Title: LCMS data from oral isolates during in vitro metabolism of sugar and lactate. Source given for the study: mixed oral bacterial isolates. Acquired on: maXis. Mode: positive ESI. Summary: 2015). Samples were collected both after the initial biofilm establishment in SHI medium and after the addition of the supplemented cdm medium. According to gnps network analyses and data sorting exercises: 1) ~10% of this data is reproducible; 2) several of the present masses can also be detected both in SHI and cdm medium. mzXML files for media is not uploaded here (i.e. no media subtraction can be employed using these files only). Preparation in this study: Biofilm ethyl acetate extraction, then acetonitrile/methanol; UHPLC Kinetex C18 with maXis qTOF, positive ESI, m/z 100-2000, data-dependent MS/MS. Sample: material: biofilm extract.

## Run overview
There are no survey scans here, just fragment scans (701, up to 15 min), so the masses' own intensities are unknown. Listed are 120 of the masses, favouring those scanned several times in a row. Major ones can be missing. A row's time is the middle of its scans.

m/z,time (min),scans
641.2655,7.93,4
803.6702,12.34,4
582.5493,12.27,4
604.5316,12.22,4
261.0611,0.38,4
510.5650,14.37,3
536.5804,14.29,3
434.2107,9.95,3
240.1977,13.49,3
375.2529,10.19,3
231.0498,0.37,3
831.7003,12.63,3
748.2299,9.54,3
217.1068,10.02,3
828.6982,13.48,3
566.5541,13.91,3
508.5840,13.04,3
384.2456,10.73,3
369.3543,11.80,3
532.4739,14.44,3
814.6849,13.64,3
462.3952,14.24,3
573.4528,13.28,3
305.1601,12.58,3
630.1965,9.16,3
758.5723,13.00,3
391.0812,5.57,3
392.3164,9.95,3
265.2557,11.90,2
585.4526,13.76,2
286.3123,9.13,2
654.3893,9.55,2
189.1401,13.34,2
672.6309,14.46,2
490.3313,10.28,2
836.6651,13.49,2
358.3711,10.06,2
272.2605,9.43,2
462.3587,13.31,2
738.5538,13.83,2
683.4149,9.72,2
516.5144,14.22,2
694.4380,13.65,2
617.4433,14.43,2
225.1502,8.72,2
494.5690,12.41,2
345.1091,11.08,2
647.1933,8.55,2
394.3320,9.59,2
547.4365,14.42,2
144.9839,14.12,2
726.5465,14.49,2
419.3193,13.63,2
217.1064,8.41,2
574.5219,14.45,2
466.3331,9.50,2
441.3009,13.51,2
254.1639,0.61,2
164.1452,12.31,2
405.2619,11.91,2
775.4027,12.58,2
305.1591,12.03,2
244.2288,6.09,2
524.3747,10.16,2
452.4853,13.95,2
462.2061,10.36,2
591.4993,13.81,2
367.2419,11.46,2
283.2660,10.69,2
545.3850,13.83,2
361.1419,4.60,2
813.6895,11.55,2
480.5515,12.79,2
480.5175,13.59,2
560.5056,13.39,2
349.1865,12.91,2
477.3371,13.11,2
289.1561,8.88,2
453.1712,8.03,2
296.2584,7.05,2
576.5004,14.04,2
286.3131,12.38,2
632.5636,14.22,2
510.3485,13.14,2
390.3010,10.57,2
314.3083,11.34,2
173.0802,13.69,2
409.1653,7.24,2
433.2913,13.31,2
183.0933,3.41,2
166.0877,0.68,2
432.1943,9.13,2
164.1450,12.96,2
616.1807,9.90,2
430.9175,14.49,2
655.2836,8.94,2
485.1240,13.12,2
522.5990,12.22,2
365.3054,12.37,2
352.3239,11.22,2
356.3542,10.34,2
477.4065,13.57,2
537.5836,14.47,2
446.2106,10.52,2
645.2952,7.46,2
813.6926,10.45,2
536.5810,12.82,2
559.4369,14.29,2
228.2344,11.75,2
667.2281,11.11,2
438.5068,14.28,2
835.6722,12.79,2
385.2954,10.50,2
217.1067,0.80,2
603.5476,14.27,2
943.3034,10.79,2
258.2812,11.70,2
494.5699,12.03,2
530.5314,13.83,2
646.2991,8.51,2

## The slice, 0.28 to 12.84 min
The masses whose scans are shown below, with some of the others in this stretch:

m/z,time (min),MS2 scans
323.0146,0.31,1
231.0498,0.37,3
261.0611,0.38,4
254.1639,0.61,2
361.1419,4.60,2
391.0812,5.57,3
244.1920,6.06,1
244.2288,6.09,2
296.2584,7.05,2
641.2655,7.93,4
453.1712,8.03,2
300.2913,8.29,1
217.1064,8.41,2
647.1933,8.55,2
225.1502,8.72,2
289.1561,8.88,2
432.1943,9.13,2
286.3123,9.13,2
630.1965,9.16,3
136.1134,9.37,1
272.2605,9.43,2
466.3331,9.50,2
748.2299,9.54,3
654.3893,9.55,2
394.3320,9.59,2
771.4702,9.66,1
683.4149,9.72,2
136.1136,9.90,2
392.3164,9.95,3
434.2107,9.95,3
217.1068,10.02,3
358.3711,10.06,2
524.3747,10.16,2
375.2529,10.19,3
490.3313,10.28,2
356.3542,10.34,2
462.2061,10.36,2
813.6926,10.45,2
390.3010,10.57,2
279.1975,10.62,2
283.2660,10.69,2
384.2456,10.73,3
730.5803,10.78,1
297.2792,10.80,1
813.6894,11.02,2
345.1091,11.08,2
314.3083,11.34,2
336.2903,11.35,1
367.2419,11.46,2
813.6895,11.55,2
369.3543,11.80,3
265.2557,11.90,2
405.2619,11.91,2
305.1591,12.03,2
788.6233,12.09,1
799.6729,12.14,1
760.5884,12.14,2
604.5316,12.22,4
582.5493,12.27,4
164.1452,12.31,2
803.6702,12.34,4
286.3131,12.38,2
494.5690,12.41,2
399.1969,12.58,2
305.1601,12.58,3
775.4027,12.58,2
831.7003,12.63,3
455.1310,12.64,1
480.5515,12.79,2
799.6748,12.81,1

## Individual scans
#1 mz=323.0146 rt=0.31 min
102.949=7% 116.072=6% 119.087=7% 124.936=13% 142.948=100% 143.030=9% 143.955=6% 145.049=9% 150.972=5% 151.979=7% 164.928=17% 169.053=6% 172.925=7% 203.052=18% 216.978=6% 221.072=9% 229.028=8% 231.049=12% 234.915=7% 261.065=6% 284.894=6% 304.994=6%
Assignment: Mass differences fit C6H12O6 to 142.948. Fragments with one fitting formula: 116.072 C5H10NO2+.

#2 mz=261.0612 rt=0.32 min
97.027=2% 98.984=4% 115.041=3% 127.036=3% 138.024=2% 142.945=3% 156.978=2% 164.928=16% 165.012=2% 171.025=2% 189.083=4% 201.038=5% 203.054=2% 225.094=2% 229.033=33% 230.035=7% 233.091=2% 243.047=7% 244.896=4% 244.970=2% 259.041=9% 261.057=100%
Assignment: Tentatively tetramethyl ethene-1,1,2,2-tetracarboxylate, COC(=O)C(C(=O)OC)=C(C(=O)OC)C(=O)OC (C10H12O8, [M+H]+).
Peak assignments:
261.057: C10H13O8+ precursor
243.047: C10H11O7+ loss of H2O
229.033: C9H9O7+ loss of CH4O
203.054: C8H11O6+ loss of C2H2O2
201.038: C8H9O6+ loss of C2H4O2
97.027: C5H5O2+
Structure candidates for C10H12O8 [M+H]+, most likely first:
tetramethyl ethene-1,1,2,2-tetracarboxylate, COC(=O)C(C(=O)OC)=C(C(=O)OC)C(=O)OC, p=0.68
not listed, p=0.32

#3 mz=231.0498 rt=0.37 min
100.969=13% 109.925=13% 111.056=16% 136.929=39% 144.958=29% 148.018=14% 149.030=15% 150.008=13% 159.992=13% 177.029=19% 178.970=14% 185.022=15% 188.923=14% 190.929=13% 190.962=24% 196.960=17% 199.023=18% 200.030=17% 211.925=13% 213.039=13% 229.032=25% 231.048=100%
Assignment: Mass differences fit H2O to 213.039, CH4O to 199.023. Fragments with one fitting formula: 111.056 C5H7N2O+.

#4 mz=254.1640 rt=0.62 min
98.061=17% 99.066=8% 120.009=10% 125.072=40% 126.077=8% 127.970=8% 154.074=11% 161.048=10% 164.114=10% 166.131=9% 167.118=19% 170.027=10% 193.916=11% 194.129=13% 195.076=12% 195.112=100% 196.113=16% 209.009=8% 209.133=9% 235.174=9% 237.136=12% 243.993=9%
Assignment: [M+H]+ of C11H19N5O2; a weak lead is Verpacamide A, NC(N)=NCCCC1NC(=O)C2CCCN2C1=O or something close to it. Likely class: Carboxylic acids and derivatives. A better scan would help confirm this.
Peak assignments:
237.136: C11H17N4O2+ loss of NH3
195.112: C10H15N2O2+ loss of CH5N3
194.129: C10H16N3O+ loss of CH4N2O
167.118: C9H15N2O+ loss of C2H5N3O
125.072: C6H9N2O+
98.061: C5H8NO+

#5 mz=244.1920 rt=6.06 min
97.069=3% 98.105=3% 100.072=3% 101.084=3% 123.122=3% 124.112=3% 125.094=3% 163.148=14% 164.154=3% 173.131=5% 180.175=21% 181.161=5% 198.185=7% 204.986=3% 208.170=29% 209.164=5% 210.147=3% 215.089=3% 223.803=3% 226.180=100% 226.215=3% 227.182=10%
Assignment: C13H26NO3+; most likely C13H25NO3 as [M+H]+. No structure assigned.
Peak assignments:
226.180: C13H24NO2+ loss of H2O
208.170: C13H22NO+ loss of 2 H2O
198.185: C12H24NO+ loss of CH2O2
180.175: C12H22N+ loss of CH2O2 + H2O
173.131: C13H17+
163.148: C12H19+
Structure candidates for C13H25NO3 [M+H]+, most likely first:
13-amino-13-oxotridecanoic acid, NC(=O)CCCCCCCCCCCC(=O)O (in silico), p=0.08
N-Undecanoylglycine, CCCCCCCCCCC(=O)NCC(=O)O, p=0.05
NCCCC(=O)CCCCCCCCC(=O)O (in silico), p=0.04
not listed, p=0.83

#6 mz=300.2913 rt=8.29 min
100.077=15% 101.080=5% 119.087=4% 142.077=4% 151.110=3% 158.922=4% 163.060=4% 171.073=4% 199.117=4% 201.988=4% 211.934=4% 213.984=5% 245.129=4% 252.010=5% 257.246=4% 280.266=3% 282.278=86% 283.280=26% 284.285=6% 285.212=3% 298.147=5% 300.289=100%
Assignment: C18H38NO2+; most likely C18H37NO2 as [M+H]+. No structure assigned.
Peak assignments:
300.289: C18H38NO2+ precursor
282.278: C18H36NO+ loss of H2O
257.246: C16H33O2+ loss of C2H5N
119.087: C9H11+
100.077: C5H10NO+

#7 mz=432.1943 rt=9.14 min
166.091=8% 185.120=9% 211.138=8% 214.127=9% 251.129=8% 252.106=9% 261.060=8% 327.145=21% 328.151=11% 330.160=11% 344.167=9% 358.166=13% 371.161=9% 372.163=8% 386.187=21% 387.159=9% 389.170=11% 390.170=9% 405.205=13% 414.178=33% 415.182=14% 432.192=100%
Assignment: Mass differences fit H2O to 414.178, CH2O2 to 386.187.

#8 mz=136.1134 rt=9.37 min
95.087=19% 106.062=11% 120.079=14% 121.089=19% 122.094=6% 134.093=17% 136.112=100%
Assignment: Composition C9H14N+; not identified further.
Peak assignments:
136.112: C9H14N+ precursor
120.079: C8H10N+ loss of CH4
95.087: C7H11+ loss of C2H3N

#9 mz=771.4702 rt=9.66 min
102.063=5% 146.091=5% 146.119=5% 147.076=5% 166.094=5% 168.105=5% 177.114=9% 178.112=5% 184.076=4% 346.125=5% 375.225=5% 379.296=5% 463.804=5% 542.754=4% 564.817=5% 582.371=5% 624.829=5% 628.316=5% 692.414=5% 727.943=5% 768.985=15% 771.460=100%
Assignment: Fragments with one fitting formula: 146.091 C5H12N3O2+.

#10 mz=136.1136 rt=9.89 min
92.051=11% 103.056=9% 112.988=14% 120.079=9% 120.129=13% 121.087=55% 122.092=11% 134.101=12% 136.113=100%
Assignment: Composition C9H14N+; not identified further.
Peak assignments:
136.113: C9H14N+ precursor
120.079: C8H10N+ loss of CH4
92.051: C6H6N+ loss of C3H8

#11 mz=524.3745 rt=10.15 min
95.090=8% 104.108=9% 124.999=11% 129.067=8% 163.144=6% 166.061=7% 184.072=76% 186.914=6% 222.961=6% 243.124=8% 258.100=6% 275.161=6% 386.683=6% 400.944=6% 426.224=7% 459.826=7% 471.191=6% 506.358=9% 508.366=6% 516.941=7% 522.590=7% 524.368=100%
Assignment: LPC 18:0, C26H54NO7P, [M+H]+; lysophosphatidylcholine by its class-specific fragments. The spectrum gives chain length, not branching or attachment site.
Peak assignments:
524.368: C26H55NO7P+ precursor
506.358: C26H53NO6P+ loss of H2O
275.161: C17H23O3+
184.072: C5H15NO4P+
166.061: C5H13NO3P+
124.999: C2H6O4P+
104.108: C5H14NO+

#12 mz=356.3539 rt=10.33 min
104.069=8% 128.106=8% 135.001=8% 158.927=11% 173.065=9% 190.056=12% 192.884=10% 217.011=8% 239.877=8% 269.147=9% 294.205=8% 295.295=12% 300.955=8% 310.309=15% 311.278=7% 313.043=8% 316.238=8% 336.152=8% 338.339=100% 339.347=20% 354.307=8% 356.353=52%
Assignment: Composition C22H46NO2+; not identified further.
Peak assignments:
356.353: C22H46NO2+ precursor
338.339: C22H44NO+ loss of H2O
310.309: C20H40NO+ loss of C2H6O
128.106: C7H14NO+
104.069: C4H10NO2+

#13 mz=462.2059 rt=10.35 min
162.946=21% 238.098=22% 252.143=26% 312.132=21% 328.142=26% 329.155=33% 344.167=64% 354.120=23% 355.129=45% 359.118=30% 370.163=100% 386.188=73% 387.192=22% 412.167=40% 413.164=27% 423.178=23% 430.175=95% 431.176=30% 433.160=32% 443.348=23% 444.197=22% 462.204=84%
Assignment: Mass differences fit CH4O to 430.175. Formula candidates: C23H32N3O5S+ 0.19.

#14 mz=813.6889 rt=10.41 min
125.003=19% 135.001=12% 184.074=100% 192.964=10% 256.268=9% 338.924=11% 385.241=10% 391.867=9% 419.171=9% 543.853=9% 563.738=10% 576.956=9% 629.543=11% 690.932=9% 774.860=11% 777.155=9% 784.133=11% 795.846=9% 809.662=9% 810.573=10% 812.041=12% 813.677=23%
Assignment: SM 42:2;O2, C47H93N2O6P, [M+H]+; sphingomyelin by its class-specific fragments.

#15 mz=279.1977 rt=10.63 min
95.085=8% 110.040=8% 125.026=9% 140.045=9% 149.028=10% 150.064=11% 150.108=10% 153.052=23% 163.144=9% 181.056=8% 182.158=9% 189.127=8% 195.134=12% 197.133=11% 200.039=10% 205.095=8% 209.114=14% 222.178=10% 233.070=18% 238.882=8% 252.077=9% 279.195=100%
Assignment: Tentative composition C17H27O3+. A better scan would help confirm this.

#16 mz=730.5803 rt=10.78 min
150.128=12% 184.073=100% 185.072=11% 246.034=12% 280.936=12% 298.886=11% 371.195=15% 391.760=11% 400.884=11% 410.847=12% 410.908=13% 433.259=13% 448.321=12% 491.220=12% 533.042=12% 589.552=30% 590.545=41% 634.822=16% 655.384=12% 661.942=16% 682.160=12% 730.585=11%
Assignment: Level 4: C41H81NO7P+.
Peak assignments:
589.552: C39H73O3+
150.128: C10H16N+

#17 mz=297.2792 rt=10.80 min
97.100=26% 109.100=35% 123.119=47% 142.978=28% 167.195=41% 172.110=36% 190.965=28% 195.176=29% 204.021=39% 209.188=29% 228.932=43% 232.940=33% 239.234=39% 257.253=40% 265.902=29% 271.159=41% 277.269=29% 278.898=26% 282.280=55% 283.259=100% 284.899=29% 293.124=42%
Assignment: Fragments with one fitting formula: 97.100 C7H13+.

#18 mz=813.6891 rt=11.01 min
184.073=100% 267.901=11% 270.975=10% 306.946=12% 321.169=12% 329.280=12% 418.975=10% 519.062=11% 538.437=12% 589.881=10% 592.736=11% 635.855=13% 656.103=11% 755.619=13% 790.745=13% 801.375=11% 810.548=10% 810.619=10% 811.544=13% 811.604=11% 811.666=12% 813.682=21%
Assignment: sphingomyelin; SM 42:2;O2; C47H93N2O6P; [M+H]+.
Peak assignments:
813.682: C47H94N2O6P+ precursor
538.437: C32H61NO3P+

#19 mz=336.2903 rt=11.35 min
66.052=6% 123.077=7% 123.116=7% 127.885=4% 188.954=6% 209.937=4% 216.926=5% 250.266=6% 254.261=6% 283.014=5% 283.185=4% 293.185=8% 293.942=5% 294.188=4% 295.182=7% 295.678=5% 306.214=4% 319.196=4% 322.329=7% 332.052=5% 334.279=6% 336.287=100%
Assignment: Composition C19H39NNaO2+; not identified further. This ion alone may not settle the call.

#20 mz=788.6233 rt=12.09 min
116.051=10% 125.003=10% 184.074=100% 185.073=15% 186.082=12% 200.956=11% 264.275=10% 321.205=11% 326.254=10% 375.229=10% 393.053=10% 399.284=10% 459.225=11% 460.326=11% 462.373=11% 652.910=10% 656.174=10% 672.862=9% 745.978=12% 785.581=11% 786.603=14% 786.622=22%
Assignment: Level 3: PC 36:1 | C44H86NO8P | [M+H]+.
Peak assignments:
321.205: C19H29O4+
116.051: C8H6N+

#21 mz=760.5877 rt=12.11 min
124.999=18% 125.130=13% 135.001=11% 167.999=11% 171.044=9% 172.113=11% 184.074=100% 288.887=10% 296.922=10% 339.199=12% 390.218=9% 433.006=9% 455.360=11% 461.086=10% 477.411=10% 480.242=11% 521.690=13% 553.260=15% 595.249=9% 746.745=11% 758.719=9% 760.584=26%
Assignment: Level 3: PC 34:1 | C42H82NO8P | [M+H]+.
Peak assignments:
760.584: C42H83NO8P+ precursor
455.360: C27H52O3P+
172.113: C12H14N+
171.044: C11H7O2+
124.999: C2H6O4P+

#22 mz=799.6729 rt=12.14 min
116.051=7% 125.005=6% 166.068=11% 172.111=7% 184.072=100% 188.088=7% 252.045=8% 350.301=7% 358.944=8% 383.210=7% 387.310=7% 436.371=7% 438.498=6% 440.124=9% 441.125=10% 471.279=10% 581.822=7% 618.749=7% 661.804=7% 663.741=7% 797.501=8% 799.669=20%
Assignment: sphingomyelin; SM 41:2;O2; C46H91N2O6P; [M+H]+.
Peak assignments:
799.669: C46H92N2O6P+ precursor
438.498: C30H64N+
350.301: C22H40NO2+
184.072: C5H15NO4P+
172.111: C12H14N+
116.051: C8H6N+

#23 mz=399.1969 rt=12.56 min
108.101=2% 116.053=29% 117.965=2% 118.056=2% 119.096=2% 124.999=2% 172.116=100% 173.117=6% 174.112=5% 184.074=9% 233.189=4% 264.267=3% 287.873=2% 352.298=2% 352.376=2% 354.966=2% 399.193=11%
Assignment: Formula candidates: C19H31N2O5S+ 0.10.

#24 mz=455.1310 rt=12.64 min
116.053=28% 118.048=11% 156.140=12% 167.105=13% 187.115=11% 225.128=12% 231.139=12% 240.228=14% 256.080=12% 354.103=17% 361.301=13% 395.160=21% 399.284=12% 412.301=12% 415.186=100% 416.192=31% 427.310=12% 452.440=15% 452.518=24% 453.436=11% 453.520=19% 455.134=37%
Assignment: Fragments with one fitting formula: 118.048 C4H8NO3+.

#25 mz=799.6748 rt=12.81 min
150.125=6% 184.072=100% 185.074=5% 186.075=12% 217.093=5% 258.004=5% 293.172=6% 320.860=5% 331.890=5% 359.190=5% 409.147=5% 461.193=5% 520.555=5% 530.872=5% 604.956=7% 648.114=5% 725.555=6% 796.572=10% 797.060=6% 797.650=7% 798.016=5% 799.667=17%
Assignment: [M+H]+ of SM 41:2;O2, C46H91N2O6P (rule-based lipid annotation).
Peak assignments:
799.667: C46H92N2O6P+ precursor
217.093: C5H18N2O5P+
184.072: C5H15NO4P+
150.125: C10H16N+

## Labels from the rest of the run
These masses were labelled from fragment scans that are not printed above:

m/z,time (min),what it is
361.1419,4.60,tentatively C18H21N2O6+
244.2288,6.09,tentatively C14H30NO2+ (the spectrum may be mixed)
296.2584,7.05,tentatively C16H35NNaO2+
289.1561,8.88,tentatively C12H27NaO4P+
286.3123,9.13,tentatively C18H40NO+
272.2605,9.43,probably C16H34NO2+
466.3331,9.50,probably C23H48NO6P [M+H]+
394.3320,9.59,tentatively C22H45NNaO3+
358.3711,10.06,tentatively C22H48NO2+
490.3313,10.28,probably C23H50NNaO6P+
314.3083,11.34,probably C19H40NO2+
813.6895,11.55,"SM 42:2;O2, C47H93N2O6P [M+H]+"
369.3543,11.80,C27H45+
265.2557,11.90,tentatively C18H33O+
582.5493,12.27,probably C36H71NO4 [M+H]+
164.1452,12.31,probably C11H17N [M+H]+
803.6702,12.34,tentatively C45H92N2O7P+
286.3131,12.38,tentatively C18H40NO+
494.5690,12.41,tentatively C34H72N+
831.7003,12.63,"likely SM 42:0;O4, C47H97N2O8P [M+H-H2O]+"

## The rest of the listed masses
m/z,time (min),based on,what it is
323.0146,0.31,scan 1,unknown
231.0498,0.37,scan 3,unknown
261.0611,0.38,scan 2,"tentatively tetramethyl ethene-1,1,2,2-tetracarboxylate, C10H12O8 [M+H]+"
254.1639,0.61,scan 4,"tentatively Verpacamide A or an isomer, C11H19N5O2 [M+H]+"
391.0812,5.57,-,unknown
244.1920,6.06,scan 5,probably C13H25NO3 [M+H]+
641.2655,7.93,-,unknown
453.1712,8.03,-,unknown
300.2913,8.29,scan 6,probably C18H37NO2 [M+H]+
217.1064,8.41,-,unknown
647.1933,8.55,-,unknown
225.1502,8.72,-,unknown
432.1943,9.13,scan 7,unknown
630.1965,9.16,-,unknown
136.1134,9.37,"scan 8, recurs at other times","C9H14N+ (perhaps background, or a peak's tail)"
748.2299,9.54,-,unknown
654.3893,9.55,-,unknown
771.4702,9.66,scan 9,unknown
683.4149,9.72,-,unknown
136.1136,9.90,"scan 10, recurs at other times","C9H14N+ (perhaps background, or a peak's tail)"
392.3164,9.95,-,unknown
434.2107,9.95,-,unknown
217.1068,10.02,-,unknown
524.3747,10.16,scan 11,"LPC 18:0, C26H54NO7P [M+H]+"
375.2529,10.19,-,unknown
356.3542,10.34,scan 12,C22H46NO2+
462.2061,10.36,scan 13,unknown
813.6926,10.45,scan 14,"SM 42:2;O2, C47H93N2O6P [M+H]+"
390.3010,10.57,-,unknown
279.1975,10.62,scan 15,tentatively C17H27O3+
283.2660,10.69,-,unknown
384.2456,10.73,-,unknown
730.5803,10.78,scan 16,C41H81NO7P+
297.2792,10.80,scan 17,unknown
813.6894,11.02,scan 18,"SM 42:2;O2, C47H93N2O6P [M+H]+"
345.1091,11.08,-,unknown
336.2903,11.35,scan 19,probably C19H39NNaO2+
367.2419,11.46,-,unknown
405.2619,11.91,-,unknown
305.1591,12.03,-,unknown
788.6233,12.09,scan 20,"PC 36:1, C44H86NO8P [M+H]+"
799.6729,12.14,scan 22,"SM 41:2;O2, C46H91N2O6P [M+H]+"
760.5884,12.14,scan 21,"PC 34:1, C42H82NO8P [M+H]+"
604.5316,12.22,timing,probably [M+Na]+ of the molecule that gives 582.5493 (C36H71NO4)
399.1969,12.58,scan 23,unknown
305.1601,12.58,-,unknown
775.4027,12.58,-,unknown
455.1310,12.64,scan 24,unknown
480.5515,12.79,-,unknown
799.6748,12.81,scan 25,"SM 41:2;O2, C46H91N2O6P [M+H]+"

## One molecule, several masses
- At 12.27 min, 2 masses probably come from one molecule, C36H71NO4: 582.5493 [M+H]+ and 604.5316 [M+Na]+.